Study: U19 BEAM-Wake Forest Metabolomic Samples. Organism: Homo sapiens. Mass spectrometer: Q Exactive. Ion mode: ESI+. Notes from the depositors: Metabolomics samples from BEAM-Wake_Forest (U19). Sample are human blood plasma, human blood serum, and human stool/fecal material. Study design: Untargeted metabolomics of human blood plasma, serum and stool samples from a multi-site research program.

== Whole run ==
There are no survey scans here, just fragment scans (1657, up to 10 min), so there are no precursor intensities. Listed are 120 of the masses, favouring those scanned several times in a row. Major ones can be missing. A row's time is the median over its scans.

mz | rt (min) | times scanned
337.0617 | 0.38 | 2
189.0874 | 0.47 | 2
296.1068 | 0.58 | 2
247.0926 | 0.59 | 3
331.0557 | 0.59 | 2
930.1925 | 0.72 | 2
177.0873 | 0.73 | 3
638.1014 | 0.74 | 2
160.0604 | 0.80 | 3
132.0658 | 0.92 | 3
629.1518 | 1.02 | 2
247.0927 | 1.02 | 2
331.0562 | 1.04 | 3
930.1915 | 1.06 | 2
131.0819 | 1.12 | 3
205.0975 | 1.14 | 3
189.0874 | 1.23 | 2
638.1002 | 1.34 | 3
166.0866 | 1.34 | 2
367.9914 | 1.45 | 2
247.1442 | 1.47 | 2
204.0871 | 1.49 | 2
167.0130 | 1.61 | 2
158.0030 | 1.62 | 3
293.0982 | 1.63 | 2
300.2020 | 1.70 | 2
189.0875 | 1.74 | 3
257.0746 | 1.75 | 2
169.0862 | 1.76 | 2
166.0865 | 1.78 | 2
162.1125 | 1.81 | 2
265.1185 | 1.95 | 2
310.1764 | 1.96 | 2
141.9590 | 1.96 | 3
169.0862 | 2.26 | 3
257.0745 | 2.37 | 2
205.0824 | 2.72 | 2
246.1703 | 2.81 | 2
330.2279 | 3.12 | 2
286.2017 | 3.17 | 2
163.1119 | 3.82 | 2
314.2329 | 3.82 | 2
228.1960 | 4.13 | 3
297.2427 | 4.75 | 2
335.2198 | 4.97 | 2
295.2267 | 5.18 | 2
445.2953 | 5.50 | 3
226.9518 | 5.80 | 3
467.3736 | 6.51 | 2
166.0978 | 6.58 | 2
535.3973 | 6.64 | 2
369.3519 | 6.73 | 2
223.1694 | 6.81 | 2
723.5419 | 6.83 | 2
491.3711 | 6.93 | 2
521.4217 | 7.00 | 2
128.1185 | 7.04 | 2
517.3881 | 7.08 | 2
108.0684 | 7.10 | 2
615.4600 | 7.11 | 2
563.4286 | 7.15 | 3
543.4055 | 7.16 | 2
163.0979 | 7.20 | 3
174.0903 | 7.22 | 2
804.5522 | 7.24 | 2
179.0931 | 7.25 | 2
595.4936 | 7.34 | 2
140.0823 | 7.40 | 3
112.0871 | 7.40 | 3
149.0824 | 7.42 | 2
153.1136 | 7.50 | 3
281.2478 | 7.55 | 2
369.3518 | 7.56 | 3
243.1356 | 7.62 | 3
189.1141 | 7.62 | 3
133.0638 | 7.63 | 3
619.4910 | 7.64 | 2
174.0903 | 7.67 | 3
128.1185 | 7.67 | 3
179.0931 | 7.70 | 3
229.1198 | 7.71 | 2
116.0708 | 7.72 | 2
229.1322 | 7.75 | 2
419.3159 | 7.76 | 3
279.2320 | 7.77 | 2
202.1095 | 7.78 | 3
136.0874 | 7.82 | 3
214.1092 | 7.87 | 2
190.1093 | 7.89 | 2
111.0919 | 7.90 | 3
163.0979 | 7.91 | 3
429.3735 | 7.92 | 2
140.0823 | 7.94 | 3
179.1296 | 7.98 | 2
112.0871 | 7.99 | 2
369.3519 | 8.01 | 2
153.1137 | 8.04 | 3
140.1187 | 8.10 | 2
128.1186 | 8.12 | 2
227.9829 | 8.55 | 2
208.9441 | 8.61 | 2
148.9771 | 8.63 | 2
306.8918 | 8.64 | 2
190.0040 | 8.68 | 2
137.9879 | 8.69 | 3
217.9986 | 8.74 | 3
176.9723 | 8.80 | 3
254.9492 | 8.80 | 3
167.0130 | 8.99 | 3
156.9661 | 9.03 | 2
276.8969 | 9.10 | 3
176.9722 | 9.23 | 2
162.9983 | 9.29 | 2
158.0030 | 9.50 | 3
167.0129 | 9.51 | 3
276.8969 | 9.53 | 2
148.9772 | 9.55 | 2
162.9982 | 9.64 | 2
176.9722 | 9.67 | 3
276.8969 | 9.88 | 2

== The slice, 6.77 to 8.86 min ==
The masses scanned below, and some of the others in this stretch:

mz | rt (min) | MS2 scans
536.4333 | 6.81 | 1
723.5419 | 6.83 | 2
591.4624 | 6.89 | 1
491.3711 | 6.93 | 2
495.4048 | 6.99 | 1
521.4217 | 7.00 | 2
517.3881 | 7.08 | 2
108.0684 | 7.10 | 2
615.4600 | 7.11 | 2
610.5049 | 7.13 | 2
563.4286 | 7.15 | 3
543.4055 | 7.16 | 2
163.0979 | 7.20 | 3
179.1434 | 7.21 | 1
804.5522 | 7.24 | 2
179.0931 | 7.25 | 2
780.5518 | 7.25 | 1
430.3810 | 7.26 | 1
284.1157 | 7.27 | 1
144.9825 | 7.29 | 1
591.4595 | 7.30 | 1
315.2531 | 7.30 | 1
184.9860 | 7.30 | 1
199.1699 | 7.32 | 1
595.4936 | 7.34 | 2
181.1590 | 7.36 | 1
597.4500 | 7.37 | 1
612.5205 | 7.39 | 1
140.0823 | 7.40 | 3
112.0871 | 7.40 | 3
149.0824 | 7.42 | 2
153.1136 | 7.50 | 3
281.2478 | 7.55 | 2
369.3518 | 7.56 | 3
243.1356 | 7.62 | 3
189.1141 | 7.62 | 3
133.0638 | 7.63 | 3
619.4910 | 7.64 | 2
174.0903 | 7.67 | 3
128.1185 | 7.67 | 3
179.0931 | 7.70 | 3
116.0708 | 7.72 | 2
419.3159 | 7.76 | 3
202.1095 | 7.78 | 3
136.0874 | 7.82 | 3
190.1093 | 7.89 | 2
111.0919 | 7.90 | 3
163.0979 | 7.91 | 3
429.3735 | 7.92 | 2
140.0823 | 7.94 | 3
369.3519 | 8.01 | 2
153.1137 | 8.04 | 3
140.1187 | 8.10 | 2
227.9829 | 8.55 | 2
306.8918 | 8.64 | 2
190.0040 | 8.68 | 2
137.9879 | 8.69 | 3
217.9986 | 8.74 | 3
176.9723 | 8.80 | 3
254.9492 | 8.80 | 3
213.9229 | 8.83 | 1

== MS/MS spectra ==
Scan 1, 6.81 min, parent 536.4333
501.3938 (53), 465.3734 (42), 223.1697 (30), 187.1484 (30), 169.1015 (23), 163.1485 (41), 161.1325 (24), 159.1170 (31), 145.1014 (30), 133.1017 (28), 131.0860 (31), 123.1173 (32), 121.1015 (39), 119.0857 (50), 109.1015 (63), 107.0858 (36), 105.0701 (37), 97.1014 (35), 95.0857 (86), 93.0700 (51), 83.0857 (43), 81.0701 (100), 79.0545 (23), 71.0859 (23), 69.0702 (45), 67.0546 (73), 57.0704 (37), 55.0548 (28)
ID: The ion is best explained as C32H58NO5+.
Peak assignments: 55.0548 = C4H7+; 57.0704 = C4H9+; 67.0546 = C5H7+; 69.0702 = C5H9+; 71.0859 = C5H11+; 79.0545 = C6H7+; 81.0701 = C6H9+; 83.0857 = C6H11+; 93.0700 = C7H9+; 95.0857 = C7H11+; 97.1014 = C7H13+; 105.0701 = C8H9+; 107.0858 = C8H11+; 109.1015 = C8H13+; 119.0857 = C9H11+; 121.1015 = C9H13+; 123.1173 = C9H15+; 131.0860 = C10H11+; 133.1017 = C10H13+; 145.1014 = C11H13+; 159.1170 = C12H15+; 161.1325 = C12H17+; 163.1485 = C12H19+; 169.1015 = C13H13+; 187.1484 = C14H19+; 223.1697 = C14H23O2+; 465.3734 = C32H49O2+; 501.3938 = C32H53O4+ (H2O + NH3 lost)

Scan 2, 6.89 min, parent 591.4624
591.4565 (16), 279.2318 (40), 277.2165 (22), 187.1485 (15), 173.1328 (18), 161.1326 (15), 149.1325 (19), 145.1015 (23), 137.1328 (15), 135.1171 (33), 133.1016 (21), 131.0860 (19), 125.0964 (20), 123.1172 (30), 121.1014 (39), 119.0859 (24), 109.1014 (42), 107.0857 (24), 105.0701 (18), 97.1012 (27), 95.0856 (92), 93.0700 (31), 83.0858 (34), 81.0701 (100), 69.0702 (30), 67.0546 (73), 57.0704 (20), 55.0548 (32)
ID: Composition C36H63O6+; not identified further. Estimated probability 0.99.
Peak assignments: 55.0548 = C4H7+; 57.0704 = C4H9+; 67.0546 = C5H7+; 69.0702 = C5H9+; 81.0701 = C6H9+; 83.0858 = C6H11+; 93.0700 = C7H9+; 95.0856 = C7H11+; 97.1012 = C7H13+; 105.0701 = C8H9+; 107.0857 = C8H11+; 109.1014 = C8H13+; 119.0859 = C9H11+; 121.1014 = C9H13+; 123.1172 = C9H15+; 125.0964 = C8H13O+; 131.0860 = C10H11+; 133.1016 = C10H13+; 135.1171 = C10H15+; 137.1328 = C10H17+; 145.1015 = C11H13+; 149.1325 = C11H17+; 161.1326 = C12H17+; 173.1328 = C13H17+; 187.1485 = C14H19+; 277.2165 = C18H29O2+; 279.2318 = C18H31O2+; 591.4565 = C36H63O6+ precursor

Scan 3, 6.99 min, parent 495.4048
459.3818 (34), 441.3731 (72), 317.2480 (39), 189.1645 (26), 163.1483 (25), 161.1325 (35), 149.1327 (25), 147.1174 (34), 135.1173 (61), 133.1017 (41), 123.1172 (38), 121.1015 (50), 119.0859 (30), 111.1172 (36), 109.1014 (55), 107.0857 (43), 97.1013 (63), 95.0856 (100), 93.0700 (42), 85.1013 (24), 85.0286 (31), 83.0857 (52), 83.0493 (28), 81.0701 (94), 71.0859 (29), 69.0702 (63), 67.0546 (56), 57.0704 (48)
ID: C30H55O5+; most likely C30H54O5 as [M+H]+. No structure assigned. Estimated probability 0.71.
Peak assignments: 57.0704 = C4H9+; 67.0546 = C5H7+; 69.0702 = C5H9+; 71.0859 = C5H11+; 81.0701 = C6H9+; 83.0493 = C5H7O+; 83.0857 = C6H11+; 85.0286 = C4H5O2+; 85.1013 = C6H13+; 93.0700 = C7H9+; 95.0856 = C7H11+; 97.1013 = C7H13+; 107.0857 = C8H11+; 109.1014 = C8H13+; 111.1172 = C8H15+; 119.0859 = C9H11+; 121.1015 = C9H13+; 123.1172 = C9H15+; 133.1017 = C10H13+; 135.1173 = C10H15+; 147.1174 = C11H15+; 149.1327 = C11H17+; 161.1325 = C12H17+; 163.1483 = C12H19+; 189.1645 = C14H21+; 441.3731 = C30H49O2+ (3 H2O lost)

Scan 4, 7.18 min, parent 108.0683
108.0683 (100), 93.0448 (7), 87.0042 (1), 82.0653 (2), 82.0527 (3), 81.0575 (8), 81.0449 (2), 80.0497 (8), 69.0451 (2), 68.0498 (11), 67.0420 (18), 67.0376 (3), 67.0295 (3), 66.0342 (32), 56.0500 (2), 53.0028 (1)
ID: Mass differences fit HCN to 81.0575. By mass alone: 93.0448 C5H5N2+, 81.0449 C4H5N2+, 80.0497 C5H6N+, 69.0451 C3H5N2+, 68.0498 C4H6N+, 67.0295 C3H3N2+, 66.0342 C4H4N+. Formula: undetermined. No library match.

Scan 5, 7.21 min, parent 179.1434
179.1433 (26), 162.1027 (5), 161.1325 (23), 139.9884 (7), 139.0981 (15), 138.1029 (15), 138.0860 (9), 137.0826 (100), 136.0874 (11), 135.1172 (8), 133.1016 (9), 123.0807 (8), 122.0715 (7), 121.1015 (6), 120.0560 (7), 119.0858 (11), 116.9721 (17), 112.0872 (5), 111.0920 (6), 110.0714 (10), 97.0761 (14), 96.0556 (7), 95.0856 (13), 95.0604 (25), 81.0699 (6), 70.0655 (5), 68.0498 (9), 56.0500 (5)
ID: C12H19O+; most likely C12H18O as [M+H]+. No structure assigned. Some main peaks are unassigned, so the spectrum may be mixed.

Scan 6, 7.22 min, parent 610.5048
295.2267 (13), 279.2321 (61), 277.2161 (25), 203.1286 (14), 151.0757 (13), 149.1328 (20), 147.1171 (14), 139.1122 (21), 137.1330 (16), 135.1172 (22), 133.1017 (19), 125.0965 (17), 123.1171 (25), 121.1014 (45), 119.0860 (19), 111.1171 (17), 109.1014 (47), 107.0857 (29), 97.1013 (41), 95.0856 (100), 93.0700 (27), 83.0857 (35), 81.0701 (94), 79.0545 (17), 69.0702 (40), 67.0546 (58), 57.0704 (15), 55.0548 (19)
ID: A weak lead: FA 36:4;O4, C36H64O6, [M+NH4]+. Estimated probability 0.52.
Peak assignments: 55.0548 = C4H7+; 57.0704 = C4H9+; 67.0546 = C5H7+; 69.0702 = C5H9+; 79.0545 = C6H7+; 81.0701 = C6H9+; 83.0857 = C6H11+; 93.0700 = C7H9+; 95.0856 = C7H11+; 97.1013 = C7H13+; 107.0857 = C8H11+; 109.1014 = C8H13+; 111.1171 = C8H15+; 119.0860 = C9H11+; 121.1014 = C9H13+; 123.1171 = C9H15+; 125.0965 = C8H13O+; 133.1017 = C10H13+; 135.1172 = C10H15+; 137.1330 = C10H17+; 139.1122 = C9H15O+; 147.1171 = C11H15+; 149.1328 = C11H17+; 151.0757 = C9H11O2+; 203.1286 = C10H19O4+; 277.2161 = C18H29O2+; 279.2321 = C18H31O2+; 295.2267 = C18H31O3+

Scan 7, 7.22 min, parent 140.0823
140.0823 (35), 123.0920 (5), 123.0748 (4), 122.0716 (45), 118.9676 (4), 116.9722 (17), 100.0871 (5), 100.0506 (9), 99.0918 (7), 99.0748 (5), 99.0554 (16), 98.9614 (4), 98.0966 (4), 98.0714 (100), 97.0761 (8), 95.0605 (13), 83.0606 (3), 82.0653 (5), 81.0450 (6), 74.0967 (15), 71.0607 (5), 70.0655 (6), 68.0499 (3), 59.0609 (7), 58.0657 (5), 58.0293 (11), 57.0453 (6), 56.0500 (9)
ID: C6H10N3O+; most likely C6H9N3O as [M+H]+. No structure assigned. Estimated probability 0.85.
Peak assignments: 56.0500 = C3H6N+ (C3H4N2O lost); 57.0453 = C2H5N2+ (C4H5NO lost); 58.0293 = C2H4NO+ (C4H6N2 lost); 58.0657 = C3H8N+ (C3H2N2O lost); 59.0609 = C2H7N2+ (C4H3NO lost); 70.0655 = C4H8N+ (C2H2N2O lost); 71.0607 = C3H7N2+ (C3H3NO lost); 81.0450 = C4H5N2+ (C2H5NO lost); 82.0653 = C5H8N+ (CH2N2O lost); 95.0605 = C5H7N2+ (CH3NO lost); 97.0761 = C5H9N2+ (HNCO lost); 98.0714 = C4H8N3+ (C2H2O lost); 99.0554 = C4H7N2O+ (C2H3N lost); 100.0506 = C3H6N3O+ (C3H4 lost); 122.0716 = C6H8N3+ (H2O lost); 140.0823 = C6H10N3O+ precursor

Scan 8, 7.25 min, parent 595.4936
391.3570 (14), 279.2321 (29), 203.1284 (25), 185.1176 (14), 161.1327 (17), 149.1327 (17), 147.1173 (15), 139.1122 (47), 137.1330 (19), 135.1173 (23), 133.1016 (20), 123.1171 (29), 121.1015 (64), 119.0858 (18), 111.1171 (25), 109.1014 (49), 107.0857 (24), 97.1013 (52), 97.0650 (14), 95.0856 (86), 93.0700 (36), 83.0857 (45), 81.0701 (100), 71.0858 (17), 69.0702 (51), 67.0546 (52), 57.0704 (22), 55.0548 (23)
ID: Ion formula probably C36H67O6+. Estimated probability 0.88.
Peak assignments: 55.0548 = C4H7+; 57.0704 = C4H9+; 67.0546 = C5H7+; 69.0702 = C5H9+; 71.0858 = C5H11+; 81.0701 = C6H9+; 83.0857 = C6H11+; 93.0700 = C7H9+; 95.0856 = C7H11+; 97.0650 = C6H9O+; 97.1013 = C7H13+; 107.0857 = C8H11+; 109.1014 = C8H13+; 111.1171 = C8H15+; 119.0858 = C9H11+; 121.1015 = C9H13+; 123.1171 = C9H15+; 133.1016 = C10H13+; 135.1173 = C10H15+; 137.1330 = C10H17+; 139.1122 = C9H15O+; 147.1173 = C11H15+; 149.1327 = C11H17+; 161.1327 = C12H17+; 185.1176 = C10H17O3+; 203.1284 = C10H19O4+; 279.2321 = C18H31O2+; 391.3570 = C26H47O2+

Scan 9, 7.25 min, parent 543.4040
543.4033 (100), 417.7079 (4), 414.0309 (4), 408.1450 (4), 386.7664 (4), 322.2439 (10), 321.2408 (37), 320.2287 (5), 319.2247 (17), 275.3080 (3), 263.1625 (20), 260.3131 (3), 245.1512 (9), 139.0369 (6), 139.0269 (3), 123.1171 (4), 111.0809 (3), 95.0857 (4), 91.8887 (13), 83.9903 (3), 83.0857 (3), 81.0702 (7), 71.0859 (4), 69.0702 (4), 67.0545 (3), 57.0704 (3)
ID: By mass alone: 123.1171 C9H15+, 111.0809 C7H11O+, 95.0857 C7H11+, 83.0857 C6H11+, 81.0702 C6H9+, 71.0859 C5H11+, 69.0702 C5H9+, 67.0545 C5H7+, 57.0704 C4H9+. Formula: undetermined. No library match.

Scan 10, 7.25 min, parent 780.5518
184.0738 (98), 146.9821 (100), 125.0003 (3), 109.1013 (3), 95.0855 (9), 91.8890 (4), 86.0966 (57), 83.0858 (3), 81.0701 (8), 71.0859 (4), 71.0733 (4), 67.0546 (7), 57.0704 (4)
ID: Ion formula probably C44H79NO8P+. Estimated probability 0.69.
Peak assignments: 57.0704 = C4H9+; 67.0546 = C5H7+; 71.0859 = C5H11+; 81.0701 = C6H9+; 86.0966 = C5H12N+; 95.0855 = C7H11+; 184.0738 = C5H15NO4P+

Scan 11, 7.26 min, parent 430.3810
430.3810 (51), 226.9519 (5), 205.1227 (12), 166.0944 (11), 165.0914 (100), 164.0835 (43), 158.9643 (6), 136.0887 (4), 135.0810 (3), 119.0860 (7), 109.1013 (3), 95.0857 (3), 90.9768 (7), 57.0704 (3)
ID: By mass alone: 165.0914 C10H13O2+, 119.0860 C9H11+. Formula: undetermined. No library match.

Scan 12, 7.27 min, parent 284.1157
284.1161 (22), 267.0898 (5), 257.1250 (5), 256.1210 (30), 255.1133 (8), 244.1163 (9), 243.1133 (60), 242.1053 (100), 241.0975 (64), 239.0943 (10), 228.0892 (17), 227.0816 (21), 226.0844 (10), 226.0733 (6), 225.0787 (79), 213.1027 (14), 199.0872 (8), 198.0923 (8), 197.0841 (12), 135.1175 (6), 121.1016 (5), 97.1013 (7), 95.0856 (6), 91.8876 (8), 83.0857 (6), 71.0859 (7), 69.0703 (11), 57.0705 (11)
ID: Mass differences fit CO to 256.1210, C2H2O to 242.1053. By mass alone: 135.1175 C10H15+, 121.1016 C9H13+, 97.1013 C7H13+, 95.0856 C7H11+, 83.0857 C6H11+, 71.0859 C5H11+, 69.0703 C5H9+. Ranked ion formulas (unconfirmed): C13H19ClN3O2+ 0.18. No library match.

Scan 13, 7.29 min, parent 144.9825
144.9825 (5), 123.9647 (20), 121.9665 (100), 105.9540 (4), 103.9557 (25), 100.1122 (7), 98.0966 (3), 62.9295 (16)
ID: Reads as inorganic or metal-containing ion. Estimated probability 0.80.

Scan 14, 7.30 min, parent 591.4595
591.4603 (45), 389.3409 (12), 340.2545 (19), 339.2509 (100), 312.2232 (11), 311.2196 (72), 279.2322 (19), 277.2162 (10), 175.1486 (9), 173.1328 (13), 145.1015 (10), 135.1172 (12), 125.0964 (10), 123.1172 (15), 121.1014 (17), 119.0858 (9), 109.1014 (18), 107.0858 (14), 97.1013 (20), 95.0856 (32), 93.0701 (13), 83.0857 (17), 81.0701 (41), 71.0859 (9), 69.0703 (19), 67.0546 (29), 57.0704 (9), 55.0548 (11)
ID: By mass alone: 173.1328 C13H17+, 145.1015 C11H13+, 135.1172 C10H15+, 125.0964 C8H13O+, 123.1172 C9H15+, 121.1014 C9H13+, 119.0858 C9H11+, 109.1014 C8H13+, 107.0858 C8H11+, 97.1013 C7H13+, 95.0856 C7H11+, 93.0701 C7H9+, 83.0857 C6H11+, 81.0701 C6H9+, 71.0859 C5H11+, 69.0703 C5H9+, 67.0546 C5H7+, 57.0704 C4H9+. Formula: undetermined. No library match.

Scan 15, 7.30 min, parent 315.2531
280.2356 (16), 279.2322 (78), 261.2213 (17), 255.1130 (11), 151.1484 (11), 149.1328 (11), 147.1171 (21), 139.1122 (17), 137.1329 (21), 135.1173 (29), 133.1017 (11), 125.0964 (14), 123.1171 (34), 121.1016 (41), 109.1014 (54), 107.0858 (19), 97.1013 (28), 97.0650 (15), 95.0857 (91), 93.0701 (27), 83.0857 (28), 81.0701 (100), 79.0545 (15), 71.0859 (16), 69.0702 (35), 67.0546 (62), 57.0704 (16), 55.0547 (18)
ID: A weak lead: FA 18:1;O2, C18H34O4, [M+H]+. Estimated probability 0.53.
Peak assignments: 55.0547 = C4H7+; 57.0704 = C4H9+; 67.0546 = C5H7+; 69.0702 = C5H9+; 71.0859 = C5H11+; 79.0545 = C6H7+; 81.0701 = C6H9+; 83.0857 = C6H11+; 93.0701 = C7H9+; 95.0857 = C7H11+; 97.0650 = C6H9O+; 97.1013 = C7H13+; 107.0858 = C8H11+; 109.1014 = C8H13+; 121.1016 = C9H13+; 123.1171 = C9H15+ (C9H20O4 lost); 125.0964 = C8H13O+ (C10H22O3 lost); 133.1017 = C10H13+; 135.1173 = C10H15+; 137.1329 = C10H17+ (C8H18O4 lost); 139.1122 = C9H15O+ (C9H20O3 lost); 147.1171 = C11H15+; 149.1328 = C11H17+; 151.1484 = C11H19+ (C7H16O4 lost); 261.2213 = C18H29O+ (3 H2O lost); 279.2322 = C18H31O2+ (2 H2O lost)

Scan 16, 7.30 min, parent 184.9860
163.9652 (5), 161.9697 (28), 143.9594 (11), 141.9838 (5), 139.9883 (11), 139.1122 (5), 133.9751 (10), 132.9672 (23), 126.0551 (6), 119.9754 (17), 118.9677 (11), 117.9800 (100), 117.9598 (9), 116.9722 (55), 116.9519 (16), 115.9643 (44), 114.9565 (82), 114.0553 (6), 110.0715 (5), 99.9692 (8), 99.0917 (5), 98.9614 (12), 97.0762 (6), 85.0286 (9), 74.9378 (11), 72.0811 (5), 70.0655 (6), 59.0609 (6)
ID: Reads as inorganic or metal-containing ion. This scan alone may not settle the call. Estimated probability 0.78.

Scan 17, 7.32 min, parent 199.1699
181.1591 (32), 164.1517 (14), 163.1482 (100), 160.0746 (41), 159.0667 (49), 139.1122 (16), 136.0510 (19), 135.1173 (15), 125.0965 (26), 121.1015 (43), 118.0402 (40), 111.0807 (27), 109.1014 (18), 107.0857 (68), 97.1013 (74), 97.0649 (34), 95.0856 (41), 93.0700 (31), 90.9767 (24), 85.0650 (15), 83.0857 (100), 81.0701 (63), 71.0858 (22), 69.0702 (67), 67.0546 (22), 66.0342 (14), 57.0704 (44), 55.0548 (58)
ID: Likely 5-Dodecanolide, CCCCCCCC1CCCC(=O)O1 or a close isomer (C12H22O2, [M+H]+). Estimated probability 0.70.
Peak assignments: 55.0548 = C4H7+ (C8H16O2 lost); 57.0704 = C4H9+ (C8H14O2 lost); 67.0546 = C5H7+ (C7H16O2 lost); 69.0702 = C5H9+ (C7H14O2 lost); 71.0858 = C5H11+ (C7H12O2 lost); 81.0701 = C6H9+ (C6H14O2 lost); 83.0857 = C6H11+ (C6H12O2 lost); 85.0650 = C5H9O+ (C7H14O lost); 93.0700 = C7H9+; 95.0856 = C7H11+ (C5H12O2 lost); 97.0649 = C6H9O+ (C6H14O lost); 97.1013 = C7H13+ (C5H10O2 lost); 107.0857 = C8H11+; 109.1014 = C8H13+ (C4H10O2 lost); 111.0807 = C7H11O+ (C5H12O lost); 121.1015 = C9H13+; 125.0965 = C8H13O+ (C4H10O lost); 135.1173 = C10H15+; 139.1122 = C9H15O+ (C3H8O lost); 163.1482 = C12H19+ (2 H2O lost); 181.1591 = C12H21O+ (H2O lost)
Chance of each structure: 5-Dodecanolide, CCCCCCCC1CCCC(=O)O1 as [M+H]+ 0.37; gamma-Dodecalactone, CCCCCCCCC1CCC(=O)O1 as [M+H]+ 0.13; 7-Hexyloxepan-2-one, CCCCCCC1CCCCC(=O)O1 as [M+H]+ 0.08; hydroxydodecanoate, CC(O)CCCCCCCCCC(=O)O as [M+H-H2O]+ 0.03; something else 0.39

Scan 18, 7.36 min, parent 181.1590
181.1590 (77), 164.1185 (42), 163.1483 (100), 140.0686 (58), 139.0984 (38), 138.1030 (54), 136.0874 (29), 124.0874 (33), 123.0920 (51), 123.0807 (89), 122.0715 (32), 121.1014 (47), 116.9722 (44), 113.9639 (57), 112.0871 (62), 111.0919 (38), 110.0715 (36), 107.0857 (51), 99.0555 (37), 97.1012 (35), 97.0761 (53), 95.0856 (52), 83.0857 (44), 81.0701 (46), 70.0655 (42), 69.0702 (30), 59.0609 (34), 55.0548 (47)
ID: Mass differences fit H2O to 163.1483. By mass alone: 163.1483 C12H19+, 138.1030 C7H12N3+, 124.0874 C6H10N3+, 123.0920 C7H11N2+, 123.0807 C8H11O+, 121.1014 C9H13+, 112.0871 C5H10N3+, 111.0919 C6H11N2+, 110.0715 C5H8N3+, 107.0857 C8H11+, 97.1012 C7H13+, 95.0856 C7H11+, 83.0857 C6H11+, 81.0701 C6H9+, 69.0702 C5H9+, 55.0548 C4H7+. Possible markers: 110.0715 (histidine immonium). Formula: undetermined. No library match.

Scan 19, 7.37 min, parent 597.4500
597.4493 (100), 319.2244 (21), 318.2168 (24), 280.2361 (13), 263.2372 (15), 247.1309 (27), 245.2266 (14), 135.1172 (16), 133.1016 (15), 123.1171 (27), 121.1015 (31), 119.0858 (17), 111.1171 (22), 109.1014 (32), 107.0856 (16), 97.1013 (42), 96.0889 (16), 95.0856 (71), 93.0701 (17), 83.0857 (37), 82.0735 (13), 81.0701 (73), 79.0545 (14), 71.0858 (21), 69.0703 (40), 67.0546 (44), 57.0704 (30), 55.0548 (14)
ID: Ion formula probably C36H62NaO5+. This ion alone may not settle the call. Estimated probability 0.59.
Peak assignments: 55.0548 = C4H7+; 57.0704 = C4H9+; 67.0546 = C5H7+; 69.0703 = C5H9+; 71.0858 = C5H11+; 79.0545 = C6H7+; 81.0701 = C6H9+; 83.0857 = C6H11+; 93.0701 = C7H9+; 95.0856 = C7H11+; 97.1013 = C7H13+; 107.0856 = C8H11+; 109.1014 = C8H13+; 111.1171 = C8H15+; 119.0858 = C9H11+; 121.1015 = C9H13+; 123.1171 = C9H15+; 133.1016 = C10H13+; 135.1172 = C10H15+; 245.2266 = C18H29+; 247.1309 = C13H20NaO3+; 263.2372 = C18H31O+; 319.2244 = C18H32NaO3+; 597.4493 = C36H62NaO5+ precursor

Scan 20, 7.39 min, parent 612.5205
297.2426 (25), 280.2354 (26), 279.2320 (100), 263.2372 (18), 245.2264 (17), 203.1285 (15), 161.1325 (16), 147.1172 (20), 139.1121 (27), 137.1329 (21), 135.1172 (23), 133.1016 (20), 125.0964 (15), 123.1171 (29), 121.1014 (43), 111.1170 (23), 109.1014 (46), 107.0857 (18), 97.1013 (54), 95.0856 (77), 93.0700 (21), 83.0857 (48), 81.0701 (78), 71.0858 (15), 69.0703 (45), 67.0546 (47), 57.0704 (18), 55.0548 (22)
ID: Likely the lipid FA 36:3;O4 (C36H66O6, [M+NH4]+). Estimated probability 0.82.
Peak assignments: 55.0548 = C4H7+; 57.0704 = C4H9+; 67.0546 = C5H7+; 69.0703 = C5H9+; 71.0858 = C5H11+; 81.0701 = C6H9+; 83.0857 = C6H11+; 93.0700 = C7H9+; 95.0856 = C7H11+; 97.1013 = C7H13+; 107.0857 = C8H11+; 109.1014 = C8H13+; 111.1170 = C8H15+; 121.1014 = C9H13+; 123.1171 = C9H15+; 125.0964 = C8H13O+; 133.1016 = C10H13+; 135.1172 = C10H15+; 137.1329 = C10H17+; 139.1121 = C9H15O+; 147.1172 = C11H15+; 161.1325 = C12H17+; 203.1285 = C10H19O4+; 245.2264 = C18H29+; 263.2372 = C18H31O+; 279.2320 = C18H31O2+; 297.2426 = C18H33O3+

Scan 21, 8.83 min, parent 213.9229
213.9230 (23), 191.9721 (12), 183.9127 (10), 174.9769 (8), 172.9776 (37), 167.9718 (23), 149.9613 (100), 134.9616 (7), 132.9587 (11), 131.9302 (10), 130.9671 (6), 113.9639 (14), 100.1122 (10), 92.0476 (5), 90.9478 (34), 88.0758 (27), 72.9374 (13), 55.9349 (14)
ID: Reads as inorganic or metal-containing ion. Estimated probability 0.80.

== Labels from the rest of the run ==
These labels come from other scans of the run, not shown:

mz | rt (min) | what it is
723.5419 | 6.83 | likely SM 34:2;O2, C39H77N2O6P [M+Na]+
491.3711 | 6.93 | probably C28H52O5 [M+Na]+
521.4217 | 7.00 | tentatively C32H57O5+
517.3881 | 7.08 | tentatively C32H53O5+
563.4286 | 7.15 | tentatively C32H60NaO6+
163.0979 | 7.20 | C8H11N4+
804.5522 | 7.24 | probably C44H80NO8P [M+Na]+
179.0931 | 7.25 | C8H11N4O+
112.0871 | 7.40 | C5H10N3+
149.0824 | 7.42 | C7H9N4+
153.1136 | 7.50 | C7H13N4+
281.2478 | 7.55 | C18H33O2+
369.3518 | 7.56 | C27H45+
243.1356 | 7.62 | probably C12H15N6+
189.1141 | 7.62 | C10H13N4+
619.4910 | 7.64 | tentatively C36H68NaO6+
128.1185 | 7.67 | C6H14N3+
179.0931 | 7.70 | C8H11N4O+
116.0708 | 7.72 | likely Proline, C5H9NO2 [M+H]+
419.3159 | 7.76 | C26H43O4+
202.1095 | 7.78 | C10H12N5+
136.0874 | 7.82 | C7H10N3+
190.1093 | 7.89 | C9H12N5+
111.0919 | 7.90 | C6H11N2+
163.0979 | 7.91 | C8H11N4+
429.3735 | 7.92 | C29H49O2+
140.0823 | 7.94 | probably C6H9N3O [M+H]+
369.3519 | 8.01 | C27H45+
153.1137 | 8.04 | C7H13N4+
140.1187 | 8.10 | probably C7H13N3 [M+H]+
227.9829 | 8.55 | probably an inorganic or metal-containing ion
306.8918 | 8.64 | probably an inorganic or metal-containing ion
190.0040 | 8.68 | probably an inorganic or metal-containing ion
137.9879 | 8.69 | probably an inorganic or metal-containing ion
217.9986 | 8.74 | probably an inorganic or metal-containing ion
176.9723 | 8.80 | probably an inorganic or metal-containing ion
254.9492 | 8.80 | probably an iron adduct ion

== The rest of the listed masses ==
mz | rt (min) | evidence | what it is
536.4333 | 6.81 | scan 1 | C32H58NO5+
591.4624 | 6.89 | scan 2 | C36H63O6+
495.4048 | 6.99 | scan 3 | probably C30H54O5 [M+H]+
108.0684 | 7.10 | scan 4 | unlabelled
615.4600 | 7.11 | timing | probably [M+Na]+ of the molecule that gives 610.5049 (tentatively FA 36:4;O4)
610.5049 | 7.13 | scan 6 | tentatively FA 36:4;O4, C36H64O6 [M+NH4]+
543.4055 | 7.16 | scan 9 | unlabelled
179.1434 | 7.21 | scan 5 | probably C12H18O [M+H]+ (the spectrum may be mixed)
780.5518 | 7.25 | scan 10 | tentatively C44H79NO8P+
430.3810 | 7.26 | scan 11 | unlabelled
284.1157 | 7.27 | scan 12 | unlabelled
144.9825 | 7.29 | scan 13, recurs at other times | probably an inorganic or metal-containing ion (perhaps background, or a peak's tail)
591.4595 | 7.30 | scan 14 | unlabelled
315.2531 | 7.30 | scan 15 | tentatively FA 18:1;O2, C18H34O4 [M+H]+
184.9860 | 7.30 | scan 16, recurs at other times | probably an inorganic or metal-containing ion (perhaps background, or a peak's tail)
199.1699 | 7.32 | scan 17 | likely 5-Dodecanolide or an isomer, C12H22O2 [M+H]+
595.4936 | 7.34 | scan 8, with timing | probably [M+H]+ of the molecule that gives 612.5205 (likely FA 36:3;O4)
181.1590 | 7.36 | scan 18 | unlabelled
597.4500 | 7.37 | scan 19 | tentatively C36H62NaO5+
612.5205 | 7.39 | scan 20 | likely FA 36:3;O4, C36H66O6 [M+NH4]+
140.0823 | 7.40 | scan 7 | probably C6H9N3O [M+H]+
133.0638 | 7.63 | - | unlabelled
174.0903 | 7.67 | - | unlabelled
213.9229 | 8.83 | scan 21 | probably an inorganic or metal-containing ion

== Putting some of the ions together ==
- At 7.13 min, 2 masses probably come from one molecule, tentatively FA 36:4;O4 (C36H64O6): 610.5049 [M+NH4]+ and 615.4600 [M+Na]+.
- At 7.39 min, 2 masses probably come from one molecule, likely FA 36:3;O4 (C36H66O6): 612.5205 [M+NH4]+ and 595.4936 [M+H]+.